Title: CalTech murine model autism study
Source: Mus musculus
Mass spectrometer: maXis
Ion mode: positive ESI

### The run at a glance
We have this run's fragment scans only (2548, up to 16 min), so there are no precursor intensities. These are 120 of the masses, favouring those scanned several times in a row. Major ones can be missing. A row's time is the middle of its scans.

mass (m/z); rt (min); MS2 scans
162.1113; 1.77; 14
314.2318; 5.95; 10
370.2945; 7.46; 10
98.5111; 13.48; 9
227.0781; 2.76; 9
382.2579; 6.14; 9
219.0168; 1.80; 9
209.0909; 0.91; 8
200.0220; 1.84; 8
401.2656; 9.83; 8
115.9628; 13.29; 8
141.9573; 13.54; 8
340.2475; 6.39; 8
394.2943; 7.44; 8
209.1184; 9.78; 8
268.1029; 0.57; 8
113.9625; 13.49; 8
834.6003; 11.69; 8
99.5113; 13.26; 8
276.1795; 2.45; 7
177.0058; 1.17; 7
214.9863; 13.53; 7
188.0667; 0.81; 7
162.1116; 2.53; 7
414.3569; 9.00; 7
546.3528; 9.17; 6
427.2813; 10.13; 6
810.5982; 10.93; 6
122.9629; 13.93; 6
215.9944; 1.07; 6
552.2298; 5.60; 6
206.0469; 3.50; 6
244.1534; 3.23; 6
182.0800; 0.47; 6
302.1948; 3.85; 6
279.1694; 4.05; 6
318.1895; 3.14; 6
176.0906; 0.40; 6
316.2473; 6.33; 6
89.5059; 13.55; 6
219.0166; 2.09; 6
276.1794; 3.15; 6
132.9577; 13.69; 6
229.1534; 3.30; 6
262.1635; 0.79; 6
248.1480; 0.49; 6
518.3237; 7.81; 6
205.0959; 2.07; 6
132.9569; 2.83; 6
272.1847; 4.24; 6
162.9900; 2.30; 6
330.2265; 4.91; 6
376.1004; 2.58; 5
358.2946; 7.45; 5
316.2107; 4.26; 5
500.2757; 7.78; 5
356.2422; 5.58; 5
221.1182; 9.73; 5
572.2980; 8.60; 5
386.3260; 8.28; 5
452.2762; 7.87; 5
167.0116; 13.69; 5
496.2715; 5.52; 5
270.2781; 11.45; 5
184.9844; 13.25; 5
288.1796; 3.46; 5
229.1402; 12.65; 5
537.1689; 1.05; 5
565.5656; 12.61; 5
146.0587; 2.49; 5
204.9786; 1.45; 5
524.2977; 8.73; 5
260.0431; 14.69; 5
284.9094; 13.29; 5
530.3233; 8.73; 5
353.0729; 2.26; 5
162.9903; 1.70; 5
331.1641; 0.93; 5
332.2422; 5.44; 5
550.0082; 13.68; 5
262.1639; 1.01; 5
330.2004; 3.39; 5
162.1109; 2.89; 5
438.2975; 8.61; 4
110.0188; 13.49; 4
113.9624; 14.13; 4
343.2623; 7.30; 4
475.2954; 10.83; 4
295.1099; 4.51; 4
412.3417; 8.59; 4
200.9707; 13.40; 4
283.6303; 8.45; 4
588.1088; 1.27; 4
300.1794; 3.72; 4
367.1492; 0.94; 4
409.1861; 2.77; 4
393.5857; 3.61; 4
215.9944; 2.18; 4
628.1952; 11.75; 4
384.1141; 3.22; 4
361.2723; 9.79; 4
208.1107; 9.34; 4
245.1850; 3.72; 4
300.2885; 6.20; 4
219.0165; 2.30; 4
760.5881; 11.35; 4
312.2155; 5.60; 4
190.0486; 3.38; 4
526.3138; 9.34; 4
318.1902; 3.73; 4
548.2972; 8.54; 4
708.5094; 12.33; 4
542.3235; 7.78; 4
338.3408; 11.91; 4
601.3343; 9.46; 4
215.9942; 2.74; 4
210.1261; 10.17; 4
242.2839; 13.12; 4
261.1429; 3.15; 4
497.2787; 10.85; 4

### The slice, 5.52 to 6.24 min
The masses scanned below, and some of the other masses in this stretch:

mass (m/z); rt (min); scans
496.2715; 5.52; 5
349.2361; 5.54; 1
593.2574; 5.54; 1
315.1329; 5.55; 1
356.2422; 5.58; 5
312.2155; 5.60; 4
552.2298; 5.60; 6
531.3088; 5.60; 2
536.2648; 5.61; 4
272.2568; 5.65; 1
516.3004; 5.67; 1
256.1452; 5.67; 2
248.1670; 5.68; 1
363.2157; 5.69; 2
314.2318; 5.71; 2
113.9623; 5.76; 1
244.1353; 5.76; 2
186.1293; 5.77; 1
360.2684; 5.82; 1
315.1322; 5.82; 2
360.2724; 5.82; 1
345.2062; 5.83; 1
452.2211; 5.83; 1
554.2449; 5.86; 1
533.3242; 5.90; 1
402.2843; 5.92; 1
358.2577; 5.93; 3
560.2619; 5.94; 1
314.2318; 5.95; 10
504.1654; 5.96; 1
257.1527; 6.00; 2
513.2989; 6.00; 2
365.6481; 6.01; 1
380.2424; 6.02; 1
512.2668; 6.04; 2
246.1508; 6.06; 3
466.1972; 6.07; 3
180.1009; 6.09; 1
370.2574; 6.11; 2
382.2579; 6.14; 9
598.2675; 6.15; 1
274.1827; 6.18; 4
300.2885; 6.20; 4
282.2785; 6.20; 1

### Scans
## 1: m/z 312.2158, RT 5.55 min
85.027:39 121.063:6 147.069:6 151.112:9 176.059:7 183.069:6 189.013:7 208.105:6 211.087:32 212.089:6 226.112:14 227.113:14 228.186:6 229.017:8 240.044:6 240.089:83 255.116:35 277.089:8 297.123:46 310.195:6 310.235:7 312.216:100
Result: [M+H]+ of CAR 10:2, C17H29NO4 (rule-based lipid annotation). The chain is known only by its carbons and double bonds.
Fragment ions:
- 312.216 precursor
- 151.112 C10H15O+ (loss of C7H15NO3)
- 121.063 C8H9O+ (loss of C9H21NO3)
- 85.027 C4H5O2+

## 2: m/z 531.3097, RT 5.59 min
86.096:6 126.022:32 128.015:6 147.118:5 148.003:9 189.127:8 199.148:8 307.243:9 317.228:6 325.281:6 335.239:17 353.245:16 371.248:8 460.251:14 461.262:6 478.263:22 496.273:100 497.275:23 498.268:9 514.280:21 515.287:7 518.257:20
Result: Ion C26H47N2O7S+, likely [M+NH4]+ of C26H43NO7S; structure open. Likely class: Steroids and steroid derivatives.
Ranked candidates for C26H43NO7S [M+NH4]+:
- CC(CCC(=O)NCCS(=O)(=O)O)C1CCC2C3C(=O)C(O)C4CC(O)CCC4(C)C3CCC12C (in silico) (13%)
- 7-oxo-taurodeoxycholate, CC(CCC(=O)NCCS(=O)(=O)O)C1CCC2C3C(=O)CC4CC(O)CCC4(C)C3CC(O)C12C (6%)
- none of these (81%)
Fragment ions:
- 514.280 C26H44NO7S+ (loss of NH3)
- 496.273 C26H42NO6S+ (loss of H2O + NH3)
- 478.263 C26H40NO5S+ (loss of 2 H2O + NH3)
- 461.262 C22H41N2O6S+ (loss of C4H6O)
- 460.251 C26H38NO4S+
- 371.248 C23H35N2S+
- 325.281 C19H37N2O2+
- 189.127 C13H17O+
- 147.118 C8H19S+
- 128.015 C5H6NOS+
- 126.022 C2H8NO3S+
- 86.096 C5H12N+

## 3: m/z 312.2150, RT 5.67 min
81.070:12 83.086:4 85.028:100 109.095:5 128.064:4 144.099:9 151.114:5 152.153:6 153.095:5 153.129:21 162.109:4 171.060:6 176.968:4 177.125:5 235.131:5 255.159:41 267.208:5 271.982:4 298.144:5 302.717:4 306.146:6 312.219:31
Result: Ion formula C17H30NO4+; adduct and structure open. Likely class: Fatty Acyls.
Fragment ions:
- 255.159 C14H23O4+ (loss of C3H7N)
- 235.131 C14H19O3+
- 177.125 C12H17O+ (loss of C5H13NO3)
- 85.028 C4H5O2+
- 83.086 C6H11+
- 81.070 C6H9+

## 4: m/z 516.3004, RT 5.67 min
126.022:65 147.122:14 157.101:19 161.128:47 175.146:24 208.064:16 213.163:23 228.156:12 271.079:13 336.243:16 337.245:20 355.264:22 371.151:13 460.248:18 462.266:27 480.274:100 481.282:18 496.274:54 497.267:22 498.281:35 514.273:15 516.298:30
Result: Tentative composition C26H46NO7S+. Likely class: Steroids and steroid derivatives.
Fragment ions:
- 516.298 precursor
- 480.274 C26H42NO5S+ (loss of 2 H2O)
- 462.266 C26H40NO4S+ (loss of 3 H2O)
- 371.151 C18H27O6S+ (loss of C8H19NO)
- 228.156 C12H22NO3+
- 213.163 C16H21+
- 208.064 C7H14NO4S+
- 175.146 C13H19+
- 157.101 C12H13+
- 126.022 C2H8NO3S+

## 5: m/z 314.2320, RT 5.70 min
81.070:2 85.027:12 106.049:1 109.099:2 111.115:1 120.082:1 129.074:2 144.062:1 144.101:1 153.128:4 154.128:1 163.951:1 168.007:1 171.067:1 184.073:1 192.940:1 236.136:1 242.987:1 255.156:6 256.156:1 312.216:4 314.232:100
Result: Lipid: CAR 10:1 (C17H31NO4, [M+H]+).
Fragment ions:
- 314.232 precursor
- 255.156 C14H23O4+ (loss of C3H9N)
- 153.128 C10H17O+ (loss of C7H15NO3)
- 144.101 C7H14NO2+ (loss of C10H18O2)
- 111.115 C8H15+
- 109.099 C8H13+
- 106.049 C3H8NO3+
- 85.027 C4H5O2+
- 81.070 C6H9+

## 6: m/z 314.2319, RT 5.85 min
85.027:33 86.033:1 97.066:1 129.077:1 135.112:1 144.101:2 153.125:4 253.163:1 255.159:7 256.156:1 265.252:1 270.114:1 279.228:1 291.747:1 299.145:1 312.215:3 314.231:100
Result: Level 3: CAR 10:1 | C17H31NO4 | [M+H]+.
Fragment ions:
- 314.231 precursor
- 255.159 C14H23O4+ (loss of C3H9N)
- 153.125 C10H17O+ (loss of C7H15NO3)
- 144.101 C7H14NO2+ (loss of C10H18O2)
- 85.027 C4H5O2+

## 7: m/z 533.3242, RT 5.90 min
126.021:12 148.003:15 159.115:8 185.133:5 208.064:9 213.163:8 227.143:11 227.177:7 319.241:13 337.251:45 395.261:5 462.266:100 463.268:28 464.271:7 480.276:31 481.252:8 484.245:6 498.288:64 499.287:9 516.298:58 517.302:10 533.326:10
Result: C26H45NO7S, [M+NH4]+: Taurocholic acid or an isomer (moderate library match). CC(CCC(=O)NCCS(=O)(=O)O)C1CCC2C3C(O)CC4CC(O)CCC4(C)C3CC(O)C12C. Belongs to Steroids and steroid derivatives.
Fragment ions:
- 533.326 precursor
- 516.298 C26H46NO7S+ (loss of NH3)
- 498.288 C26H44NO6S+ (loss of H2O + NH3)
- 480.276 C26H42NO5S+ (loss of 2 H2O + NH3)
- 462.266 C26H40NO4S+
- 227.177 C17H23+
- 227.143 C16H19O+
- 213.163 C16H21+
- 208.064 C7H14NO4S+
- 185.133 C11H21S+
- 159.115 C12H15+
- 126.021 C2H8NO3S+

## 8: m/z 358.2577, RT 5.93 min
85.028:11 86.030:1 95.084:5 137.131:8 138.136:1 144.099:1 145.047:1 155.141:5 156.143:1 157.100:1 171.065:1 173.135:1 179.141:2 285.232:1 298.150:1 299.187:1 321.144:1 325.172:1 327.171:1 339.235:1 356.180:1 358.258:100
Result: CAR 12:1;O, C19H35NO5, [M+H]+; acylcarnitine by its class-specific fragments.
Fragment ions:
- 358.258 precursor
- 179.141 C12H19O+ (loss of C7H17NO4)
- 171.065 C8H11O4+ (loss of C11H25NO)
- 157.100 C12H13+
- 155.141 C10H19O+
- 137.131 C10H17+
- 95.084 C7H11+
- 85.028 C4H5O2+

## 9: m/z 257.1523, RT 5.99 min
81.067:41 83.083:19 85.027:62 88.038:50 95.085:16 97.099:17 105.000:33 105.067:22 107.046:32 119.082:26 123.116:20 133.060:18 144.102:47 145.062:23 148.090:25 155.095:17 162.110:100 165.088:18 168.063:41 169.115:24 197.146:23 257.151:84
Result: Tentative composition C17H21O2+. A better scan would help confirm this. Some main peaks are unassigned, so the spectrum may be mixed.

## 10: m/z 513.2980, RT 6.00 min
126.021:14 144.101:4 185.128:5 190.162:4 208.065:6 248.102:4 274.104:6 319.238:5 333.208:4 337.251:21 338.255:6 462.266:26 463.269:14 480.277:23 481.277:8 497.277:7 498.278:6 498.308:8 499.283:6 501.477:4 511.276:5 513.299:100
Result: Candidate ion formulas, none certain: C26H45N2O6S+, score 0.13.

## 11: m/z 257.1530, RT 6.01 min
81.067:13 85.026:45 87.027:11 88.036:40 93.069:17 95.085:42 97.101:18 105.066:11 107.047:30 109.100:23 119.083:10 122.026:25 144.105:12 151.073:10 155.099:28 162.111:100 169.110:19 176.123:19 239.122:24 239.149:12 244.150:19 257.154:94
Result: Tentative composition C17H21O2+. A better scan would help confirm this. Some main peaks are unassigned, so the spectrum may be mixed.

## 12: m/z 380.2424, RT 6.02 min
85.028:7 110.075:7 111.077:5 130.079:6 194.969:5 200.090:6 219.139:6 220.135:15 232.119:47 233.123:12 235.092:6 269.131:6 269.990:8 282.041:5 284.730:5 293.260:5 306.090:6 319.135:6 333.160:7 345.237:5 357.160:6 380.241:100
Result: Elutes with scan 8, and together they fit one molecule, C19H35NO5, as [M+H]+ there and [M+Na]+ here. That would make the ion C19H35NNaO5+.

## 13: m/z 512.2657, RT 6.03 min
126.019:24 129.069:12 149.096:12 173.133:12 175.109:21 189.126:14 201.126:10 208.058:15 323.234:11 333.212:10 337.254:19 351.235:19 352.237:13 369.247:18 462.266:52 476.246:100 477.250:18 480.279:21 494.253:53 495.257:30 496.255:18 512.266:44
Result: Ion C26H42NO7S+, likely [M+H]+ of C26H41NO7S; structure open. Likely class: Steroids and steroid derivatives.
Ranked candidates for C26H41NO7S [M+H]+:
- CC(CCC(=O)NCCS(=O)(=O)O)C1CCC2C3C(=O)C(=O)C4CC(O)CCC4(C)C3CCC12C (in silico) (6%)
- CC(CCC(=O)NCCS(=O)(=O)O)C1CCC2C3C(O)CC4=CC(=O)CCC4(C)C3CC(O)C12C (in silico) (5%)
- none of these (89%)
Fragment ions:
- 512.266 precursor
- 494.253 C26H40NO6S+ (loss of H2O)
- 476.246 C26H38NO5S+ (loss of 2 H2O)
- 323.234 C23H31O+
- 208.058 C10H10NO4+
- 201.126 C14H17O+
- 189.126 C13H17O+
- 175.109 C12H15O+
- 173.133 C10H21S+
- 149.096 C10H13O+
- 129.069 C10H9+

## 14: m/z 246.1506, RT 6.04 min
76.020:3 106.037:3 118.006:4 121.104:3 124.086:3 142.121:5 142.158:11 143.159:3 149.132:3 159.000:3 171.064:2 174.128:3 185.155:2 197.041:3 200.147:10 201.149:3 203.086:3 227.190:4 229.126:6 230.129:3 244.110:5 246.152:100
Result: Tentative composition C12H24NO2S+. A better scan would help confirm this.

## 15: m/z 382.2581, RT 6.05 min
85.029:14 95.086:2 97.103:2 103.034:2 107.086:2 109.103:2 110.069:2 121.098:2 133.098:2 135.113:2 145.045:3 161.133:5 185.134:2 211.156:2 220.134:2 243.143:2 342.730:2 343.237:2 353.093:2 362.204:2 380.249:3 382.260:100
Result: Tentative composition C21H36NO5+.

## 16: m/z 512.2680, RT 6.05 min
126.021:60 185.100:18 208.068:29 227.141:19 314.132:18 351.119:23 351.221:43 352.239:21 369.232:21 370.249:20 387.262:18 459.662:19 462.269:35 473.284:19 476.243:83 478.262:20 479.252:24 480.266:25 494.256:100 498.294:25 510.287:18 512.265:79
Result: Ion C26H42NO7S+, likely [M+H]+ of C26H41NO7S; structure open. Likely class: Steroids and steroid derivatives. A better scan would help confirm this.
Ranked candidates for C26H41NO7S [M+H]+:
- CC(CCC(=O)NCCS(=O)(=O)O)C1CCC2C3C(=O)C(=O)C4CC(O)CCC4(C)C3CCC12C (in silico) (6%)
- CC(CCC(=O)NCCS(=O)(=O)O)C1CCC2C3C(O)CC4=CC(=O)CCC4(C)C3CC(O)C12C (in silico) (5%)
- none of these (89%)
Fragment ions:
- 512.265 precursor
- 494.256 C26H40NO6S+ (loss of H2O)
- 476.243 C26H38NO5S+ (loss of 2 H2O)
- 227.141 C16H19O+
- 185.100 C10H17OS+
- 126.021 C2H8NO3S+

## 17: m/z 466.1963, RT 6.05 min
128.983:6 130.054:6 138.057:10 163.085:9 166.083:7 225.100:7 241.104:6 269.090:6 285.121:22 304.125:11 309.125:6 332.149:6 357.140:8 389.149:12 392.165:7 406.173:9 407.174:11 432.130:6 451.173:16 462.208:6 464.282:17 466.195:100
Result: Losses from the precursor: C2H4O2 to 406.173.

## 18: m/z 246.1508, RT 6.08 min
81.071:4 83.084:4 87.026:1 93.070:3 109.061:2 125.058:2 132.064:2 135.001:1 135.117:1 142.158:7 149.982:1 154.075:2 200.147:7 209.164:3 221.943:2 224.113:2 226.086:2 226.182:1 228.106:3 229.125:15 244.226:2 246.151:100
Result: Ion C12H24NO2S+, likely [M+H]+ of C12H23NO2S; structure open.
Fragment ions:
- 246.151 precursor
- 229.125 C12H21O2S+ (loss of NH3)
- 200.147 C11H22NS+ (loss of CH2O2)
- 142.158 C9H20N+ (loss of C3H4O2S)
- 135.117 C10H15+
- 125.058 C7H9O2+
- 93.070 C7H9+
- 87.026 C4H7S+ (loss of C8H17NO2)
- 83.084 C6H11+ (loss of C6H13NO2S)

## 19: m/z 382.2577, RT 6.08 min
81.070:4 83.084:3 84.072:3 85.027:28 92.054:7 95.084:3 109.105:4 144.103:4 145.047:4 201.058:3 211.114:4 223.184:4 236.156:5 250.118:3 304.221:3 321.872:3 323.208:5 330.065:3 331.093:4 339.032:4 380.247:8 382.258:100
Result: Tentative composition C21H36NO5+.

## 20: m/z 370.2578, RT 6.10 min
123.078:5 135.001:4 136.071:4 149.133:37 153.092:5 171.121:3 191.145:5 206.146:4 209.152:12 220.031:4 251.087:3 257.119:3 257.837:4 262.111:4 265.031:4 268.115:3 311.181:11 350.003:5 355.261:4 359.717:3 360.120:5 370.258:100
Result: Tentative composition C20H36NO5+.
Fragment ions:
- 370.258 precursor
- 311.181 C17H27O5+ (loss of C3H9N)
- 209.152 C13H21O2+ (loss of C7H15NO3)
- 149.133 C11H17+

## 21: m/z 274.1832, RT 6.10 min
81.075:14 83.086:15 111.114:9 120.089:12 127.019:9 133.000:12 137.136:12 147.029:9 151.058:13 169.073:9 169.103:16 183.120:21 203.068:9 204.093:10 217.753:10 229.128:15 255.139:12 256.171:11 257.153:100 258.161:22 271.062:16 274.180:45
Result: Tentative composition C14H28NO2S+. A better scan would help confirm this.
Fragment ions:
- 274.180 precursor
- 257.153 C14H25O2S+ (loss of NH3)
- 256.171 C14H26NOS+ (loss of H2O)
- 183.120 C11H19S+ (loss of C3H9NO2)
- 169.103 C10H17S+ (loss of C4H11NO2)
- 127.019 C6H7OS+
- 83.086 C6H11+ (loss of C8H17NO2S)

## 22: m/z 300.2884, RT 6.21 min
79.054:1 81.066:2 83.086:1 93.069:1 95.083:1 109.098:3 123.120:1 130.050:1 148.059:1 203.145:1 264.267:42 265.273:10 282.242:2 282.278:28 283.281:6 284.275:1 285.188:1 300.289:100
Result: Ion C18H38NO2+, likely [M+H]+ of C18H37NO2; structure open.
Fragment ions:
- 300.289 precursor
- 282.278 C18H36NO+ (loss of H2O)
- 264.267 C18H34N+ (loss of 2 H2O)

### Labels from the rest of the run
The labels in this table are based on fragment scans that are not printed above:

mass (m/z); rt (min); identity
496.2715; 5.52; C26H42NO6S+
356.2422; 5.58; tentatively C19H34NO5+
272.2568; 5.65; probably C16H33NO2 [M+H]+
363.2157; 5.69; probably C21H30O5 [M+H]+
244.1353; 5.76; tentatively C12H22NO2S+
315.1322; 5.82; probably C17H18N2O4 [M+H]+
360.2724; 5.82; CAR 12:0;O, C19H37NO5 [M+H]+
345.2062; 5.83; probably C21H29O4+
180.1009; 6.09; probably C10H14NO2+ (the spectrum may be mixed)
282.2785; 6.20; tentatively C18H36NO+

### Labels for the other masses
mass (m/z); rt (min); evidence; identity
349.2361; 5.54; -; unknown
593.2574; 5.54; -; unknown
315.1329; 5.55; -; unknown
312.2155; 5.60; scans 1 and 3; CAR 10:2, C17H29NO4 [M+H]+
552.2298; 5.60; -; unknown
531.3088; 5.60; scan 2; probably C26H43NO7S [M+NH4]+
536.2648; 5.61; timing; probably [M+Na]+ of the molecule that gives 531.3088 (C26H43NO7S)
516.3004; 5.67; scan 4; tentatively C26H46NO7S+
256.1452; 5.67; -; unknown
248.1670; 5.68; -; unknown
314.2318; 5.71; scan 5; CAR 10:1, C17H31NO4 [M+H]+
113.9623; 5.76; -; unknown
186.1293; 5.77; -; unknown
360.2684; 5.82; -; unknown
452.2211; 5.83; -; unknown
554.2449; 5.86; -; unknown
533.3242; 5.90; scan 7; tentatively Taurocholic acid or an isomer, C26H45NO7S [M+NH4]+
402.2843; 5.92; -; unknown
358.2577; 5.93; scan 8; CAR 12:1;O, C19H35NO5 [M+H]+
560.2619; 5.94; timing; probably [M+2Na-H]+ of the molecule that gives 533.3242 (tentatively Taurocholic acid or an isomer)
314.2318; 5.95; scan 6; CAR 10:1, C17H31NO4 [M+H]+
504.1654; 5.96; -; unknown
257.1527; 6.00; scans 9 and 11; tentatively C17H21O2+ (the spectrum may be mixed)
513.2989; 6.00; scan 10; unknown
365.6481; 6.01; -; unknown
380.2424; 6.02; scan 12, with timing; probably [M+Na]+ of the molecule that gives 358.2577 (CAR 12:1;O)
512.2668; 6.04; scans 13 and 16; probably C26H41NO7S [M+H]+
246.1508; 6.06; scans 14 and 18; probably C12H23NO2S [M+H]+
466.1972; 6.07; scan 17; unknown
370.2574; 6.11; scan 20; tentatively C20H36NO5+
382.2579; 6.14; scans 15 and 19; tentatively C21H36NO5+
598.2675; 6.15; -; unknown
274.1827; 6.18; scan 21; tentatively C14H28NO2S+
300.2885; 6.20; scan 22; probably C18H37NO2 [M+H]+

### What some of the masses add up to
- At 5.60 min, 2 masses probably come from one molecule, C26H43NO7S: 531.3088 [M+NH4]+ and 536.2648 [M+Na]+.
- At 5.90 min, 2 masses probably come from one molecule, tentatively Taurocholic acid or an isomer (C26H45NO7S): 533.3242 [M+NH4]+ and 560.2619 [M+2Na-H]+.
- At 5.93 min, 2 masses probably come from one molecule, CAR 12:1;O (C19H35NO5): 358.2577 [M+H]+ and 380.2424 [M+Na]+.